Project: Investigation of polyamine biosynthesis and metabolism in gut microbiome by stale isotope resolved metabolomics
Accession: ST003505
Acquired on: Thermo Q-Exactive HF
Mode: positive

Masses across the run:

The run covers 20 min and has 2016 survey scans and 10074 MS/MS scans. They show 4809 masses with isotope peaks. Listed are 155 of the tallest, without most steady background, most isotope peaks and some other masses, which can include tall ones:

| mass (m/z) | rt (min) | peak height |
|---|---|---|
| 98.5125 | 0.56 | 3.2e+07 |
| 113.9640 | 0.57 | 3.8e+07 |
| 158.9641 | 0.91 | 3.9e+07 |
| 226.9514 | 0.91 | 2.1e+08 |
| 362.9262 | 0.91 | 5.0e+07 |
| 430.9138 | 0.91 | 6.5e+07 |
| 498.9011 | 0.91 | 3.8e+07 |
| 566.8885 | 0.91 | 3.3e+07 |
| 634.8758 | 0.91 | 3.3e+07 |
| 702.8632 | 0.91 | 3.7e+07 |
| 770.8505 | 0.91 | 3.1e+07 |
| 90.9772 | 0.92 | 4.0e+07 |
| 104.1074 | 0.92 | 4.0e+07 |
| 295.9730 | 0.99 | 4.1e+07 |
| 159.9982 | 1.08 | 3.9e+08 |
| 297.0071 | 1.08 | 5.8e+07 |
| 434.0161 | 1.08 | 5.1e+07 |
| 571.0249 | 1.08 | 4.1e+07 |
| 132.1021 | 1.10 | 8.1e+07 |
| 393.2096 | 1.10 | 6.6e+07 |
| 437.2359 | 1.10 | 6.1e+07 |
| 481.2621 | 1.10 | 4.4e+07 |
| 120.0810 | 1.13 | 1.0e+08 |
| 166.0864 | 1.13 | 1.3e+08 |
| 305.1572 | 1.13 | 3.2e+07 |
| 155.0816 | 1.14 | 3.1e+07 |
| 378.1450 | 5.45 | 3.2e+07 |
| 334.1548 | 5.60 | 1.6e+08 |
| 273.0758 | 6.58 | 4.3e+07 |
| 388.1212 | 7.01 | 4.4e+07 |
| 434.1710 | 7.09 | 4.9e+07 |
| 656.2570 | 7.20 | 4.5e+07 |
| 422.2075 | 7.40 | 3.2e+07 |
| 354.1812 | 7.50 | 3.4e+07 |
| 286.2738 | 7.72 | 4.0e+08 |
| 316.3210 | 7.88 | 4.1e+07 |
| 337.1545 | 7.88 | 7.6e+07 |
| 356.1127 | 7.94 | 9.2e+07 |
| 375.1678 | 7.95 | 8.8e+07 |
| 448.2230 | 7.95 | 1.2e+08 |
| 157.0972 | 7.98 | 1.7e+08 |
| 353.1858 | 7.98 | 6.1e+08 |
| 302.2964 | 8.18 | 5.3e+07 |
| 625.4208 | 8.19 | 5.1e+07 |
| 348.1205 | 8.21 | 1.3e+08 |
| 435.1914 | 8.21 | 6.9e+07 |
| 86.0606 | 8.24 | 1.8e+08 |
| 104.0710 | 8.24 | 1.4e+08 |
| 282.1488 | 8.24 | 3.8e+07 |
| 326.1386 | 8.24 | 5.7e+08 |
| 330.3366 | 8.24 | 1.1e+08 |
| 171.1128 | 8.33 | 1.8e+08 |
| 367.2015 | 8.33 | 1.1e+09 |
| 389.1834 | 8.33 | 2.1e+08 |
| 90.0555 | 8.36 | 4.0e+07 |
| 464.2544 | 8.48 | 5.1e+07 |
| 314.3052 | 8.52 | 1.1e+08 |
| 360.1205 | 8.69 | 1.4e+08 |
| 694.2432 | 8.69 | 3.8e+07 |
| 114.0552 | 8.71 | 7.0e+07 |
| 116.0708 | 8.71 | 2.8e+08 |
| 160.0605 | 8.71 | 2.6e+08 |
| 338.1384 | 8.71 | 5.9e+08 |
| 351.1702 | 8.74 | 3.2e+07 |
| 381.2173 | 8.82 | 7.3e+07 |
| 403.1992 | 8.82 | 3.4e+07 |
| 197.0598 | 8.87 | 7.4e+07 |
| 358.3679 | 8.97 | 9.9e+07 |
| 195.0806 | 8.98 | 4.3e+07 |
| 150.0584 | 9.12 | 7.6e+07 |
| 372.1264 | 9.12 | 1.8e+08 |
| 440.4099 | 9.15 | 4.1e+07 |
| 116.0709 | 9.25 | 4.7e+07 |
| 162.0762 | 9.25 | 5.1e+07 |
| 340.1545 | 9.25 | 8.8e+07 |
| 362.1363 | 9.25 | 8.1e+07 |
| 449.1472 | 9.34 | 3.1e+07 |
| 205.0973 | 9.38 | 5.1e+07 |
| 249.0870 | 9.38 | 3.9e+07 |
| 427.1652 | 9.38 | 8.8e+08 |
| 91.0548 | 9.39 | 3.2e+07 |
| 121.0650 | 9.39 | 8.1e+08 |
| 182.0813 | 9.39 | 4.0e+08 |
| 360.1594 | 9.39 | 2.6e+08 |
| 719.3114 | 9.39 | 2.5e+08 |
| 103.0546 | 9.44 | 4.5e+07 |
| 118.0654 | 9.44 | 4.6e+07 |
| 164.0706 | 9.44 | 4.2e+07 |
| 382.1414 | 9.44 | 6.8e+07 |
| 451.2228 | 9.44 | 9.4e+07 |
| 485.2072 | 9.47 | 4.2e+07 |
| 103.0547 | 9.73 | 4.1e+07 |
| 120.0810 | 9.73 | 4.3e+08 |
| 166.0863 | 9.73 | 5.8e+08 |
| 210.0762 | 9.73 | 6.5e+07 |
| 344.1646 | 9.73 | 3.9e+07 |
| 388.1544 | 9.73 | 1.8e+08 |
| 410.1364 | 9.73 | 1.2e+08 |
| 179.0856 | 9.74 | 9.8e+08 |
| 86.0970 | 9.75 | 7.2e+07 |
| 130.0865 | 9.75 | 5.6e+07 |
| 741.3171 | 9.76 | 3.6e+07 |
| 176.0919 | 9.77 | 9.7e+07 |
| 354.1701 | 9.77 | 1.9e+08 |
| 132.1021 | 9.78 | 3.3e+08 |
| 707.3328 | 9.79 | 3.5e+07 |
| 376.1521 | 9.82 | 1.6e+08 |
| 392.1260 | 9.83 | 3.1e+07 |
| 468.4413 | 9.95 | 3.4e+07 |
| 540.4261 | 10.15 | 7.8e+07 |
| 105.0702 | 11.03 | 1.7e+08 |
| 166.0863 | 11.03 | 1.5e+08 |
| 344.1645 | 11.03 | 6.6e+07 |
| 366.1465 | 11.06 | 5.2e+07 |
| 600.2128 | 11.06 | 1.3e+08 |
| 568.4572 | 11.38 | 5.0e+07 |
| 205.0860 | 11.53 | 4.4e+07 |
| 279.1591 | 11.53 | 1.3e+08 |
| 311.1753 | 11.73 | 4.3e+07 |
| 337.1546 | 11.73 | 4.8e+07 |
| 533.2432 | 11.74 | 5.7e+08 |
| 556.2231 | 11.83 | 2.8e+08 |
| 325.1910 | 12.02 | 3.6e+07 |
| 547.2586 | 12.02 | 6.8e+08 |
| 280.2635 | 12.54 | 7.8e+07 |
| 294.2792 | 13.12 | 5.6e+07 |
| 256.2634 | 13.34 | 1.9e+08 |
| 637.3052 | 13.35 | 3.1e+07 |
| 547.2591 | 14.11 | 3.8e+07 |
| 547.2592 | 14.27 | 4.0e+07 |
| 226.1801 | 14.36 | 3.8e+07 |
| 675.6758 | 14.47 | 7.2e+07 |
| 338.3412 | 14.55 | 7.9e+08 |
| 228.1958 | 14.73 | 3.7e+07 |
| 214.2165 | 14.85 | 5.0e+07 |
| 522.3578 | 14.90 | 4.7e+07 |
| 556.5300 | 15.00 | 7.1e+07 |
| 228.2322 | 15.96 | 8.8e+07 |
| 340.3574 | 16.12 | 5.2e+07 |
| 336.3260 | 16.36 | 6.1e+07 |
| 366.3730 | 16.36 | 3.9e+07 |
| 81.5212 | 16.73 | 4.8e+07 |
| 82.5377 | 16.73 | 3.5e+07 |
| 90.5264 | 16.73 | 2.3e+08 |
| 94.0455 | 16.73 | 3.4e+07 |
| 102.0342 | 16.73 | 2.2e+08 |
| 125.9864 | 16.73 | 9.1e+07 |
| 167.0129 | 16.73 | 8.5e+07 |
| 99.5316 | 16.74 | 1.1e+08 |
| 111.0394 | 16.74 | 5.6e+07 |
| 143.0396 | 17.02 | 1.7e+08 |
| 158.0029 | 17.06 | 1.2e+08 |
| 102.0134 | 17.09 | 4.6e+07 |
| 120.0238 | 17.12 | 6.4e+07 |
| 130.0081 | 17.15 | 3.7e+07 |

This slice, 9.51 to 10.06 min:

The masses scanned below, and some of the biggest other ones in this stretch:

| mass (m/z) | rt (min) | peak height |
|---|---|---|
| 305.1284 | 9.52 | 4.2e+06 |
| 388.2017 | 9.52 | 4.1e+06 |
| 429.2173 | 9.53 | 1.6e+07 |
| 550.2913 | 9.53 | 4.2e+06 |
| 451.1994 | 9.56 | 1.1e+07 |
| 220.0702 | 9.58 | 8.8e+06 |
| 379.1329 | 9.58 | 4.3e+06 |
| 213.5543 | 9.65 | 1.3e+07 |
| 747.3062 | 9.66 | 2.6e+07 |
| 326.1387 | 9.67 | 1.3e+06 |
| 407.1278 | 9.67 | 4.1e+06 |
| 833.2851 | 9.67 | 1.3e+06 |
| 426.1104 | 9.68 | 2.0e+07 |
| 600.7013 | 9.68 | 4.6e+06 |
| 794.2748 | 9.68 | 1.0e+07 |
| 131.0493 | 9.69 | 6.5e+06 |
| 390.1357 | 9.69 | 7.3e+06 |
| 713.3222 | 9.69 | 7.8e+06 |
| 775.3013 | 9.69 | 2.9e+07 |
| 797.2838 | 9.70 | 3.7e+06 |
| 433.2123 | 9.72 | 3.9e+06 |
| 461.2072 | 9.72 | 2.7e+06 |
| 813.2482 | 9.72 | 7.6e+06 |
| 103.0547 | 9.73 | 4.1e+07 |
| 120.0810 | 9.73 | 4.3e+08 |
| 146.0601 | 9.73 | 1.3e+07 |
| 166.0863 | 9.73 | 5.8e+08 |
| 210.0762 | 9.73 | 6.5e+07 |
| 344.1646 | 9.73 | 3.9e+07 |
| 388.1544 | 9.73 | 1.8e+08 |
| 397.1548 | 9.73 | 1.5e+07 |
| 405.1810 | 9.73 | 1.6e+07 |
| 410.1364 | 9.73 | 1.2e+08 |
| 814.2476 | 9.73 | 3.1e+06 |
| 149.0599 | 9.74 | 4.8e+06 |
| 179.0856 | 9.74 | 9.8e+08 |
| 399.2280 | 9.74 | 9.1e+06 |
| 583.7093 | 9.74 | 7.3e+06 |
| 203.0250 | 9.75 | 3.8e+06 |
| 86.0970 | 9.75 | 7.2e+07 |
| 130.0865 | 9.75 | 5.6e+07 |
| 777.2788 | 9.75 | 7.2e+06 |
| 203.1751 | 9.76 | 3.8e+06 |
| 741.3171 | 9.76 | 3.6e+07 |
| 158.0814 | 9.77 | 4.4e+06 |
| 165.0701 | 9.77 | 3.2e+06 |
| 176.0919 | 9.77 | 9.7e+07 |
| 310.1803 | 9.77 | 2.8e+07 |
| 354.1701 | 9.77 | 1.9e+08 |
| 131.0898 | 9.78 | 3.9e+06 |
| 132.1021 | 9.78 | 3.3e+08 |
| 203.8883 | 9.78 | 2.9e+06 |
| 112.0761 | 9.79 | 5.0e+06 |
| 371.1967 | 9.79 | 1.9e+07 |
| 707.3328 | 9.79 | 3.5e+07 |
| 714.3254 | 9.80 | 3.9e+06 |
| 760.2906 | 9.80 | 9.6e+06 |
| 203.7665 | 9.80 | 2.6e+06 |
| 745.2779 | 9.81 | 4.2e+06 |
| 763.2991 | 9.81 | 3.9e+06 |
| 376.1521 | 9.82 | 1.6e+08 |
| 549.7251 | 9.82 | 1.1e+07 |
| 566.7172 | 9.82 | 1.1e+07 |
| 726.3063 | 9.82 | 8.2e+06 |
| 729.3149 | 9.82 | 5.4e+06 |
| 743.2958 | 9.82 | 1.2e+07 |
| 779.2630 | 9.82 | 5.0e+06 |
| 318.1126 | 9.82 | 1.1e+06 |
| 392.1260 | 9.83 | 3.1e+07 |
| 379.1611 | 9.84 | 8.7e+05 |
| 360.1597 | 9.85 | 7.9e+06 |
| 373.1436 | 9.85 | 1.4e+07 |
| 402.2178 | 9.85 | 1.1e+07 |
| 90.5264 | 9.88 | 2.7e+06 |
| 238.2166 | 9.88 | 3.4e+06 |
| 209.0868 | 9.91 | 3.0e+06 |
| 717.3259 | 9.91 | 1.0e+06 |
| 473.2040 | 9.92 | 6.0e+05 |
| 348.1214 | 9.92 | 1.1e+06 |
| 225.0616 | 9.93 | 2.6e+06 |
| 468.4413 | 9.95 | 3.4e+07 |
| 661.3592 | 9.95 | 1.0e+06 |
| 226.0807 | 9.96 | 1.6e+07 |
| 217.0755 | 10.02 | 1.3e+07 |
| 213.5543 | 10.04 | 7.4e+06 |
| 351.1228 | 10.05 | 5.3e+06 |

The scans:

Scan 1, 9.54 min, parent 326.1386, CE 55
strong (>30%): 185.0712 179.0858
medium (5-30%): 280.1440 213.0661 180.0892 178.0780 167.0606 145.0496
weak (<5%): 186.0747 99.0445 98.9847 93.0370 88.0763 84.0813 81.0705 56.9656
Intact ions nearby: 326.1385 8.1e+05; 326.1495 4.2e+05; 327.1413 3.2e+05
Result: Best ion formula, uncertain: C19H20NO4+. Another ion of the same compound would help confirm this. Some main peaks are unassigned, so the spectrum may be mixed.

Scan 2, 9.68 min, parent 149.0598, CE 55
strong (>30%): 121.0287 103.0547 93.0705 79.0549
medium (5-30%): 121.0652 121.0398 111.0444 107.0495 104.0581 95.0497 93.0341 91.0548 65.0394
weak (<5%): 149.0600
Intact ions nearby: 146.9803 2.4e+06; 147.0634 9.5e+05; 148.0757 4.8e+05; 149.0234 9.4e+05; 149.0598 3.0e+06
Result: The ion is C9H9O2+. Confidence 1.00.

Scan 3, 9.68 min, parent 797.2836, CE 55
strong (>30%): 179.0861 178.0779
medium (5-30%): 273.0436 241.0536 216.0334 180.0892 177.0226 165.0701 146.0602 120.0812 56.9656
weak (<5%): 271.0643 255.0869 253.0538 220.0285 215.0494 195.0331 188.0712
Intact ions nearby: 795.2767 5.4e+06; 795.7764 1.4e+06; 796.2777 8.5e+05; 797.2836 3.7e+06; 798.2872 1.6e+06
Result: Tentatively Fmoc-phenylalanine, O=C(NC(Cc1ccccc1)C(=O)O)OCC1c2ccccc2-c2ccccc21 (C24H21NO4, [2M+Na]+). Another ion of the same compound would help confirm this. Confidence 0.55.

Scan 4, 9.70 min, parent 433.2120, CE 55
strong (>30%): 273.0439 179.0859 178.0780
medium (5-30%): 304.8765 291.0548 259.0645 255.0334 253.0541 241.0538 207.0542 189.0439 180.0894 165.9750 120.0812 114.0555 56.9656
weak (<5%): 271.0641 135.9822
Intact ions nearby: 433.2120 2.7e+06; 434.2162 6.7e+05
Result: The ion is C26H29N2O4+. Another ion of the same compound would help confirm this. Confidence 0.92.

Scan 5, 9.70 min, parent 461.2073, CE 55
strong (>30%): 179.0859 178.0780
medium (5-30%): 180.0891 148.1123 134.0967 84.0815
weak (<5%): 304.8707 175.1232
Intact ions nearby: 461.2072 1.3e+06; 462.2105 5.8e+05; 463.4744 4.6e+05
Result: C27H29N2O5+; most likely C27H28N2O5 as [M+H]+. No structure assigned. Confidence 0.71. Likely class: Fluorenes.

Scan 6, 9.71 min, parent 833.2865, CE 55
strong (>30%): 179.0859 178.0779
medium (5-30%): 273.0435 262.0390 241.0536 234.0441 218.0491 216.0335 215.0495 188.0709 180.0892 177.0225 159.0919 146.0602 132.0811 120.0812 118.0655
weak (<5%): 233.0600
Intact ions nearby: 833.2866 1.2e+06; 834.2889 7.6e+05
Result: By mass alone: 159.0919 C10H11N2+, 132.0811 C9H10N+, 120.0812 C8H10N+, 118.0655 C8H8N+.

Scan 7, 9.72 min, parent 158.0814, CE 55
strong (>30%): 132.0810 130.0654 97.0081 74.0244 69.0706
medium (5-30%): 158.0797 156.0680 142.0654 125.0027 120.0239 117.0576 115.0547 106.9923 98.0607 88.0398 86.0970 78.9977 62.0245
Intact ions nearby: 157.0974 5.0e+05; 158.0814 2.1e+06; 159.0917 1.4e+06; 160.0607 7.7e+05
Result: Best ion formula, uncertain: C7H12NO3+. Some main peaks are unassigned, so the spectrum may be mixed.

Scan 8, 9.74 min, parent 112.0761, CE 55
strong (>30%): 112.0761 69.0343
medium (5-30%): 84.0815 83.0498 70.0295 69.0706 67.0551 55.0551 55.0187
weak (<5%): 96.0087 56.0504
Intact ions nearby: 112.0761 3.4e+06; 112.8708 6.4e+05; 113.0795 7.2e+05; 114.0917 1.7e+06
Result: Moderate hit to N-Vinyl-2-pyrrolidone, C=CN1CCCC1=O; C6H9NO as [M+H]+. The formula is firmer than the structure.

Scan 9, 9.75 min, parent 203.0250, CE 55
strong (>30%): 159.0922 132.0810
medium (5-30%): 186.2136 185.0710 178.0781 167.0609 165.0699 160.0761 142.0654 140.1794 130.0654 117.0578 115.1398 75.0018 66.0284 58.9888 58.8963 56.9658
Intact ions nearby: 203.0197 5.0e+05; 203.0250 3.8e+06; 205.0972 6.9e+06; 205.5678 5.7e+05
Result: Unknown.

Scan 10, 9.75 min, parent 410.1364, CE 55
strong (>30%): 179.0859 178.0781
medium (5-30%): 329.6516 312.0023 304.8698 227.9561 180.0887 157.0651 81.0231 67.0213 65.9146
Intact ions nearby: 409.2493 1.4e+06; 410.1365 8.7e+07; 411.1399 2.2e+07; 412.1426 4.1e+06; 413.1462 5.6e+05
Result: Appears at about the same time as scan 3, and together they fit one molecule, C24H21NO4, as [2M+Na]+ there and [M+Na]+ here. Tentatively Fmoc-phenylalanine, O=C(NC(Cc1ccccc1)C(=O)O)OCC1c2ccccc2-c2ccccc21 (C24H21NO4, [M+Na]+). Another ion of the same compound would help confirm this. Confidence 0.62.

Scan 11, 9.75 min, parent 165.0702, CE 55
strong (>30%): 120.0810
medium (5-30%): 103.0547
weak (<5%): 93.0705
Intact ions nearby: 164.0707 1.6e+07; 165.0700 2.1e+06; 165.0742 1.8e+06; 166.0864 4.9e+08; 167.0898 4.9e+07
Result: Unassigned. The spectrum may be mixed.

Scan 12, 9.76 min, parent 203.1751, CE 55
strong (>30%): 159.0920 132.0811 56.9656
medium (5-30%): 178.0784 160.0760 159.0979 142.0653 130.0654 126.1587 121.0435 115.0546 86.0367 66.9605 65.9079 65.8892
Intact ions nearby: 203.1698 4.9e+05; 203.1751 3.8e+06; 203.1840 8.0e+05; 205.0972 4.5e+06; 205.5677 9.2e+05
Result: Unknown.

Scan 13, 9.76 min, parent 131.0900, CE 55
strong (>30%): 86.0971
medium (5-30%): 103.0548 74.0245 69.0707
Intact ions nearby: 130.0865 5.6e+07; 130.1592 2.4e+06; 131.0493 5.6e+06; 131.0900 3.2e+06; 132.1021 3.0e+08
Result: Best ion formula, uncertain: C6H12NO2+. What was isolated is the M+1 isotope of that ion. Confidence 0.53. The spectrum may be mixed.

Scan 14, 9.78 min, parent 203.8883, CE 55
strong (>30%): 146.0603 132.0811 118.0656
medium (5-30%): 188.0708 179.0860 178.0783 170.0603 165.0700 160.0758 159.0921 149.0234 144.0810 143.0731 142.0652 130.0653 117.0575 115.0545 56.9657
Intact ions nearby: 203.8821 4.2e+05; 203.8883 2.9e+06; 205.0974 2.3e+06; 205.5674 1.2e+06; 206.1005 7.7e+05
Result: Unknown.

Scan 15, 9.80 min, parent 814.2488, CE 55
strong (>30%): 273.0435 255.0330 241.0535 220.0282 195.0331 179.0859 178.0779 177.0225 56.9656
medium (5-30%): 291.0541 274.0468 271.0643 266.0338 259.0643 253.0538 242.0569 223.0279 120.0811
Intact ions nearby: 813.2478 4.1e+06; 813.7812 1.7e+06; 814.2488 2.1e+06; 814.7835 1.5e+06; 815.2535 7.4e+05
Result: By mass alone: 120.0811 C8H10N+. Commonly read as 120.0811 (phenylalanine immonium), though other structures fit. The spectrum may be mixed.

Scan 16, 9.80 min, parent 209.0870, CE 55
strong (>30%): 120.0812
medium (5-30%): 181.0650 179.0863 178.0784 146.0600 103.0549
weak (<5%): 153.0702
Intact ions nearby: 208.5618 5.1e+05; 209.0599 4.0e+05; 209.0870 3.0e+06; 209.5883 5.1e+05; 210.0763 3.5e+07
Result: By mass alone: 120.0812 C8H10N+. Commonly read as 120.0812 (phenylalanine immonium), though other structures fit.

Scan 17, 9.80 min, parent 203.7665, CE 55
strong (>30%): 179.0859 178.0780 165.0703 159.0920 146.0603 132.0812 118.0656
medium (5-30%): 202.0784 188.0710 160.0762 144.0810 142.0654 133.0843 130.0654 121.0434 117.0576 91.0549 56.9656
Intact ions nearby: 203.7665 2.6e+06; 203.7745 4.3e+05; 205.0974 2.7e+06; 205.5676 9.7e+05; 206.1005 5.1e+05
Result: Unassigned.

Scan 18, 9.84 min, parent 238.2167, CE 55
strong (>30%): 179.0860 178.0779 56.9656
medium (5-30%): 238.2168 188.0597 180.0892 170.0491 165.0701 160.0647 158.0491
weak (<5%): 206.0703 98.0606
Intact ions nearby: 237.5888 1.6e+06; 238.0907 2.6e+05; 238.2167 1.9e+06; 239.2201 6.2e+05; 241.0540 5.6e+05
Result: Best ion formula, uncertain: C15H28NO+. This spectrum alone may not be enough to confirm it. Some main peaks are unassigned, so the spectrum may be mixed.

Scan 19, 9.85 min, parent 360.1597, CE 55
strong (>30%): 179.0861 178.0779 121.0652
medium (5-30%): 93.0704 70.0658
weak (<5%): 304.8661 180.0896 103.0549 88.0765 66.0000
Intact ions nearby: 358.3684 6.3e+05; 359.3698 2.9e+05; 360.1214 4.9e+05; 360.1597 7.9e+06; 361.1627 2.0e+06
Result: The ion is C23H22NO3+. Confidence 0.96. Likely class: Fluorenes.

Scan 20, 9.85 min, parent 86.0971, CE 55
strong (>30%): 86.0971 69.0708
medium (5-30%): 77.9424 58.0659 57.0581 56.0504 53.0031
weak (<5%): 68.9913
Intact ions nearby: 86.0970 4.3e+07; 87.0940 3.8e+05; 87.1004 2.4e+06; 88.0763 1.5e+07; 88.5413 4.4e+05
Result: Mass differences fit NH3 to 69.0708, C2H4 to 58.0659. By mass alone: 58.0659 C3H8N+.

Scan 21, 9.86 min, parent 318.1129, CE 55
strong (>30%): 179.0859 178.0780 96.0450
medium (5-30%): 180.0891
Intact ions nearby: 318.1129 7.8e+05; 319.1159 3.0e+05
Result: C20H16NO3+; most likely C20H15NO3 as [M+H]+. No structure assigned. Confidence 0.90. Likely class: Fluorenes.

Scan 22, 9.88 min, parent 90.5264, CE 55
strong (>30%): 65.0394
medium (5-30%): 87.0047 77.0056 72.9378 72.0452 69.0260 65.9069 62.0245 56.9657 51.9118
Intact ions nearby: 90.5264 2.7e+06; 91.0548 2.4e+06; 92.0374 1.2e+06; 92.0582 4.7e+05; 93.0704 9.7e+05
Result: Unassigned.

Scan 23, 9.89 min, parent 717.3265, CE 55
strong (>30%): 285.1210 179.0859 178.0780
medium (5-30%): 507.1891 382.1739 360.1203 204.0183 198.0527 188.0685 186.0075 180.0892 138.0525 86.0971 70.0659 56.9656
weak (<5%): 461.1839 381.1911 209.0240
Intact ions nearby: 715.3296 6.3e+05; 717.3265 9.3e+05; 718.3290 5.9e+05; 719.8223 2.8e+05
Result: By mass alone: 86.0971 C5H12N+, 70.0659 C4H8N+.

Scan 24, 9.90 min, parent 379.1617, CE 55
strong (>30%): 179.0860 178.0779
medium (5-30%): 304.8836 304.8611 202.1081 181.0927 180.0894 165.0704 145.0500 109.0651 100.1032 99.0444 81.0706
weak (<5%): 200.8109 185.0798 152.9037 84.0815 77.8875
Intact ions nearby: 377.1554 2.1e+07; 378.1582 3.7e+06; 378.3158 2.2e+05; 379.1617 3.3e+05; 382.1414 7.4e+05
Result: By mass alone: 145.0500 C6H9O4+, 109.0651 C7H9O+, 99.0444 C5H7O2+, 81.0706 C6H9+.

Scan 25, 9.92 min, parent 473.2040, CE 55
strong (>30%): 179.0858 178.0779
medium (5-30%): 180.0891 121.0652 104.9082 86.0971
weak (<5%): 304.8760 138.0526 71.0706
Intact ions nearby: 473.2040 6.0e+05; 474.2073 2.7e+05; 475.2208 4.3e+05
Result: C26H30N2NaO5+; most likely C26H30N2O5 as [M+Na]+. No structure assigned. Confidence 0.94.
Ranked candidates for C26H30N2O5 [M+Na]+:
- CCC(C)C(NC(=O)OCC1c2ccccc2-c2ccccc21)C(=O)N1CCCC1C(=O)O: 6%
- CC(C)CC(NC(=O)C1CCCN1C(=O)OCC1c2ccccc2-c2ccccc21)C(=O)O: 6%
- CC(C)CC(NC(=O)OCC1c2ccccc2-c2ccccc21)C(=O)N1CCCC1C(=O)O: 5%
- CC(C)(C)N(CC(=O)O)C(=O)C1(NC(=O)OCC2c3ccccc3-c3ccccc32)CCC1: 4%
- none of these: 79%

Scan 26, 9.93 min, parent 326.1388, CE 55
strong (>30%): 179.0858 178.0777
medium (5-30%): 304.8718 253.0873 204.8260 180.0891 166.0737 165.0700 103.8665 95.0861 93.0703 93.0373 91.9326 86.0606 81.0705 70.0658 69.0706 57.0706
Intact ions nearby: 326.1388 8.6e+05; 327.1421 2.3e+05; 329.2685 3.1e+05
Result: C19H20NO4+; most likely C19H19NO4 as [M+H]+. No structure assigned. Confidence 0.76. Likely class: Fluorenes.
Ranked candidates for C19H19NO4 [M+H]+:
- Fmoc-GABA-OH, O=C(O)CCCNC(=O)OCC1c2ccccc2-c2ccccc21: 9%
- CC(CNC(=O)OCC1c2ccccc2-c2ccccc21)C(=O)O: 6%
- none of these: 85%

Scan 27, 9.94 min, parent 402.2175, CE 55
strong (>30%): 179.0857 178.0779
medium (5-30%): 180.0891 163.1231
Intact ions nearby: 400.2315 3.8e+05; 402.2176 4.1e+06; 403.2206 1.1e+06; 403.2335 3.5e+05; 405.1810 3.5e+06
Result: Best ion formula, uncertain: C25H28N3O2+. Confidence 0.66.

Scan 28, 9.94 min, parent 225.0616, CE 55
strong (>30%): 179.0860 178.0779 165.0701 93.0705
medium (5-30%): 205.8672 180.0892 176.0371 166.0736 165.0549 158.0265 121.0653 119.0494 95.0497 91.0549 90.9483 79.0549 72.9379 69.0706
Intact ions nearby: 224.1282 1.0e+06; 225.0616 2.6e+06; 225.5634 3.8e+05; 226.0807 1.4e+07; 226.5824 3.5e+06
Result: No annotation.

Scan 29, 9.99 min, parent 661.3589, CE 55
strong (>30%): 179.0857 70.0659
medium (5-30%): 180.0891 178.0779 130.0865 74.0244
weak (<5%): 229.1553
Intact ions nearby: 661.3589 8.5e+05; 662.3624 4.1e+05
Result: By mass alone: 130.0865 C6H12NO2+, 74.0244 C2H4NO2+, 70.0659 C4H8N+. Commonly read as 70.0659 (proline immonium), though other structures fit.

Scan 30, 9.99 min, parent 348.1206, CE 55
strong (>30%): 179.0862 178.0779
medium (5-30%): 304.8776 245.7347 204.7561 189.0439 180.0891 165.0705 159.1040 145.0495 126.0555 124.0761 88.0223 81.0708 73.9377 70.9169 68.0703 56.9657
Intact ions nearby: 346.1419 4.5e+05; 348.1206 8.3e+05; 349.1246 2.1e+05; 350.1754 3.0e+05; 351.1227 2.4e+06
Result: C19H19NNaO4+; most likely C19H19NO4 as [M+Na]+. No structure assigned. Another ion of the same compound would help confirm this. Confidence 0.76.

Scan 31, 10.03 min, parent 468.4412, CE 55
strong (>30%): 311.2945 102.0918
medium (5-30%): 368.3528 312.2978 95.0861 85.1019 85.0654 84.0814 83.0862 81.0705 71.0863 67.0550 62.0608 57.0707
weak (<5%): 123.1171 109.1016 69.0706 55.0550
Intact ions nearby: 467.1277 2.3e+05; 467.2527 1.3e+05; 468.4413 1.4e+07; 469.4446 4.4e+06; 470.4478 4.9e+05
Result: C29H58NO3+; most likely C29H57NO3 as [M+H]+. No structure assigned. Confidence 0.75.

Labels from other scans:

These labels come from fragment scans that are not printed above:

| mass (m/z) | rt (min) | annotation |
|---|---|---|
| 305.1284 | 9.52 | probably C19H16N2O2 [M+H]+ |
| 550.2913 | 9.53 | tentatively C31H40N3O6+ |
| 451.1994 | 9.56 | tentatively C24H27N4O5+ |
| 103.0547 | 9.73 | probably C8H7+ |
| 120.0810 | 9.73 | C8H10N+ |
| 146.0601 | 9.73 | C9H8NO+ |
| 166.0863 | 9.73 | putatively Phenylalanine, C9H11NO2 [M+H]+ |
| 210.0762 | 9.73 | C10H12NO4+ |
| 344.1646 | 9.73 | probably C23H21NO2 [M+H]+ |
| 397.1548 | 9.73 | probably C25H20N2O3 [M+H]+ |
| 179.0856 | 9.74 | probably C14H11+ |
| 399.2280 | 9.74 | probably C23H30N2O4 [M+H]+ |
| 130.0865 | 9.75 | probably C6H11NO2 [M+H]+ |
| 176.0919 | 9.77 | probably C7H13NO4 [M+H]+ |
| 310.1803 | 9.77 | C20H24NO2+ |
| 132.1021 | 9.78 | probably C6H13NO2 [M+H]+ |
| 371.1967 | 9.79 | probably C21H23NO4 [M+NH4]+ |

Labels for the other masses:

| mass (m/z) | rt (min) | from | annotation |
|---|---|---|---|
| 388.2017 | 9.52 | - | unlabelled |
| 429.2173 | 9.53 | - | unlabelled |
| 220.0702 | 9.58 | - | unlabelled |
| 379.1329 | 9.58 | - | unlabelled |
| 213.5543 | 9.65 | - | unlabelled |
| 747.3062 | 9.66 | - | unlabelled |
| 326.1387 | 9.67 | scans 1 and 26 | probably C19H19NO4 [M+H]+ |
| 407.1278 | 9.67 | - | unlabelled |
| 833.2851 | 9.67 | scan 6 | unlabelled |
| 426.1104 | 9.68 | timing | probably [M+K]+ of the molecule that gives 410.1364 (tentatively Fmoc-phenylalanine) |
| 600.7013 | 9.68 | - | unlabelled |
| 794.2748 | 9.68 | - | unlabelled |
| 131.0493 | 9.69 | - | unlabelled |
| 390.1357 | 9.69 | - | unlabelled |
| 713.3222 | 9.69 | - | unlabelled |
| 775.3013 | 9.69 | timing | probably [2M+H]+ of the molecule that gives 410.1364 (tentatively Fmoc-phenylalanine) |
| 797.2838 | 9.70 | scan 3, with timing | probably [2M+Na]+ of the molecule that gives 410.1364 (tentatively Fmoc-phenylalanine) |
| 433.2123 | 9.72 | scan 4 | probably C26H29N2O4+ |
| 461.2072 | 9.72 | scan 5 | probably C27H28N2O5 [M+H]+ |
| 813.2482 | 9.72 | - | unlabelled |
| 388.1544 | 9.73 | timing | probably [M+H]+ of the molecule that gives 410.1364 (tentatively Fmoc-phenylalanine) |
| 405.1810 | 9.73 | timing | probably [M+NH4]+ of the molecule that gives 410.1364 (tentatively Fmoc-phenylalanine) |
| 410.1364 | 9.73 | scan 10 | tentatively Fmoc-phenylalanine, C24H21NO4 [M+Na]+ |
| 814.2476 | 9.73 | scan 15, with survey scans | probably an isotope peak of 813.2482 |
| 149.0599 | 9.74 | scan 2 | C9H9O2+ |
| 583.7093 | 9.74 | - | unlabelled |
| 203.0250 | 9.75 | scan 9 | unlabelled |
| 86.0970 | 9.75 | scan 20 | unlabelled |
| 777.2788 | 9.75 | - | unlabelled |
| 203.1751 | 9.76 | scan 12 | unlabelled |
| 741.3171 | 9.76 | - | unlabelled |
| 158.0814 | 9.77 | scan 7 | tentatively C7H12NO3+ (the spectrum may be mixed) |
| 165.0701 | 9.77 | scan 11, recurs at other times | unlabelled (perhaps background, or a peak's tail) |
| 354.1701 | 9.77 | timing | probably [M+H]+ of the molecule that gives 371.1967 (C21H23NO4) |
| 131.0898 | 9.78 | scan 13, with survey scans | probably an isotope peak of 130.0865 |
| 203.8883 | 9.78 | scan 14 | unlabelled |
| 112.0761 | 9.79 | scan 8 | tentatively N-Vinyl-2-pyrrolidone or an isomer, C6H9NO [M+H]+, usually a lab contaminant |
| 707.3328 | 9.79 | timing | probably [2M+H]+ of the molecule that gives 371.1967 (C21H23NO4) |
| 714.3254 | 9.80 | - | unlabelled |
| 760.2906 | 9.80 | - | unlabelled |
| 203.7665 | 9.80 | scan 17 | unlabelled |
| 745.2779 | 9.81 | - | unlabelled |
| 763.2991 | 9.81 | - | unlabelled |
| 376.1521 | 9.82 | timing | probably [M+Na]+ of the molecule that gives 371.1967 (C21H23NO4) |
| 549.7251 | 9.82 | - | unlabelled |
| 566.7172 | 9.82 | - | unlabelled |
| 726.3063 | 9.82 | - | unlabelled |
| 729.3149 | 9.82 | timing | probably [2M+Na]+ of the molecule that gives 371.1967 (C21H23NO4) |
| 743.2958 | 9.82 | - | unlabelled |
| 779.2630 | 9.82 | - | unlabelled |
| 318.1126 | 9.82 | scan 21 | probably C20H15NO3 [M+H]+ |
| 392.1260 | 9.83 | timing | probably [M+K]+ of the molecule that gives 371.1967 (C21H23NO4) |
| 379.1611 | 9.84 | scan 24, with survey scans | probably an isotope peak of 376.1521 |
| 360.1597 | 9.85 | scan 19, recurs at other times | C23H22NO3+ (perhaps background, or a peak's tail) |
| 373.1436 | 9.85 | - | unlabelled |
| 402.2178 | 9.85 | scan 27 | tentatively C25H28N3O2+ |
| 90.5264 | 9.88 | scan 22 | unlabelled |
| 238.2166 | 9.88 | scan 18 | tentatively C15H28NO+ (the spectrum may be mixed) |
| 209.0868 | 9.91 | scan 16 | unlabelled |
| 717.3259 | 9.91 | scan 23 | unlabelled |
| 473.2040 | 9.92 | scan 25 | probably C26H30N2O5 [M+Na]+ |
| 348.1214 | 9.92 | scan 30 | probably C19H19NO4 [M+Na]+ |
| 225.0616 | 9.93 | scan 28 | unlabelled |
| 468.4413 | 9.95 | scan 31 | probably C29H57NO3 [M+H]+ |
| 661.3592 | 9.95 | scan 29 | unlabelled |
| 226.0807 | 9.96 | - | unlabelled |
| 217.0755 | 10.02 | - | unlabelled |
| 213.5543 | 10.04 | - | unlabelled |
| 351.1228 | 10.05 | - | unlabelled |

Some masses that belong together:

- At 9.73 min, 6 masses probably come from one molecule, tentatively Fmoc-phenylalanine (C24H21NO4): 410.1364 [M+Na]+, 388.1544 [M+H]+, 405.1810 [M+NH4]+, 426.1104 [M+K]+, 775.3013 [2M+H]+ and 797.2838 [2M+Na]+.
- At 9.79 min, 6 masses probably come from one molecule, C21H23NO4: 371.1967 [M+NH4]+, 354.1701 [M+H]+, 376.1521 [M+Na]+, 392.1260 [M+K]+, 707.3328 [2M+H]+ and 729.3149 [2M+Na]+.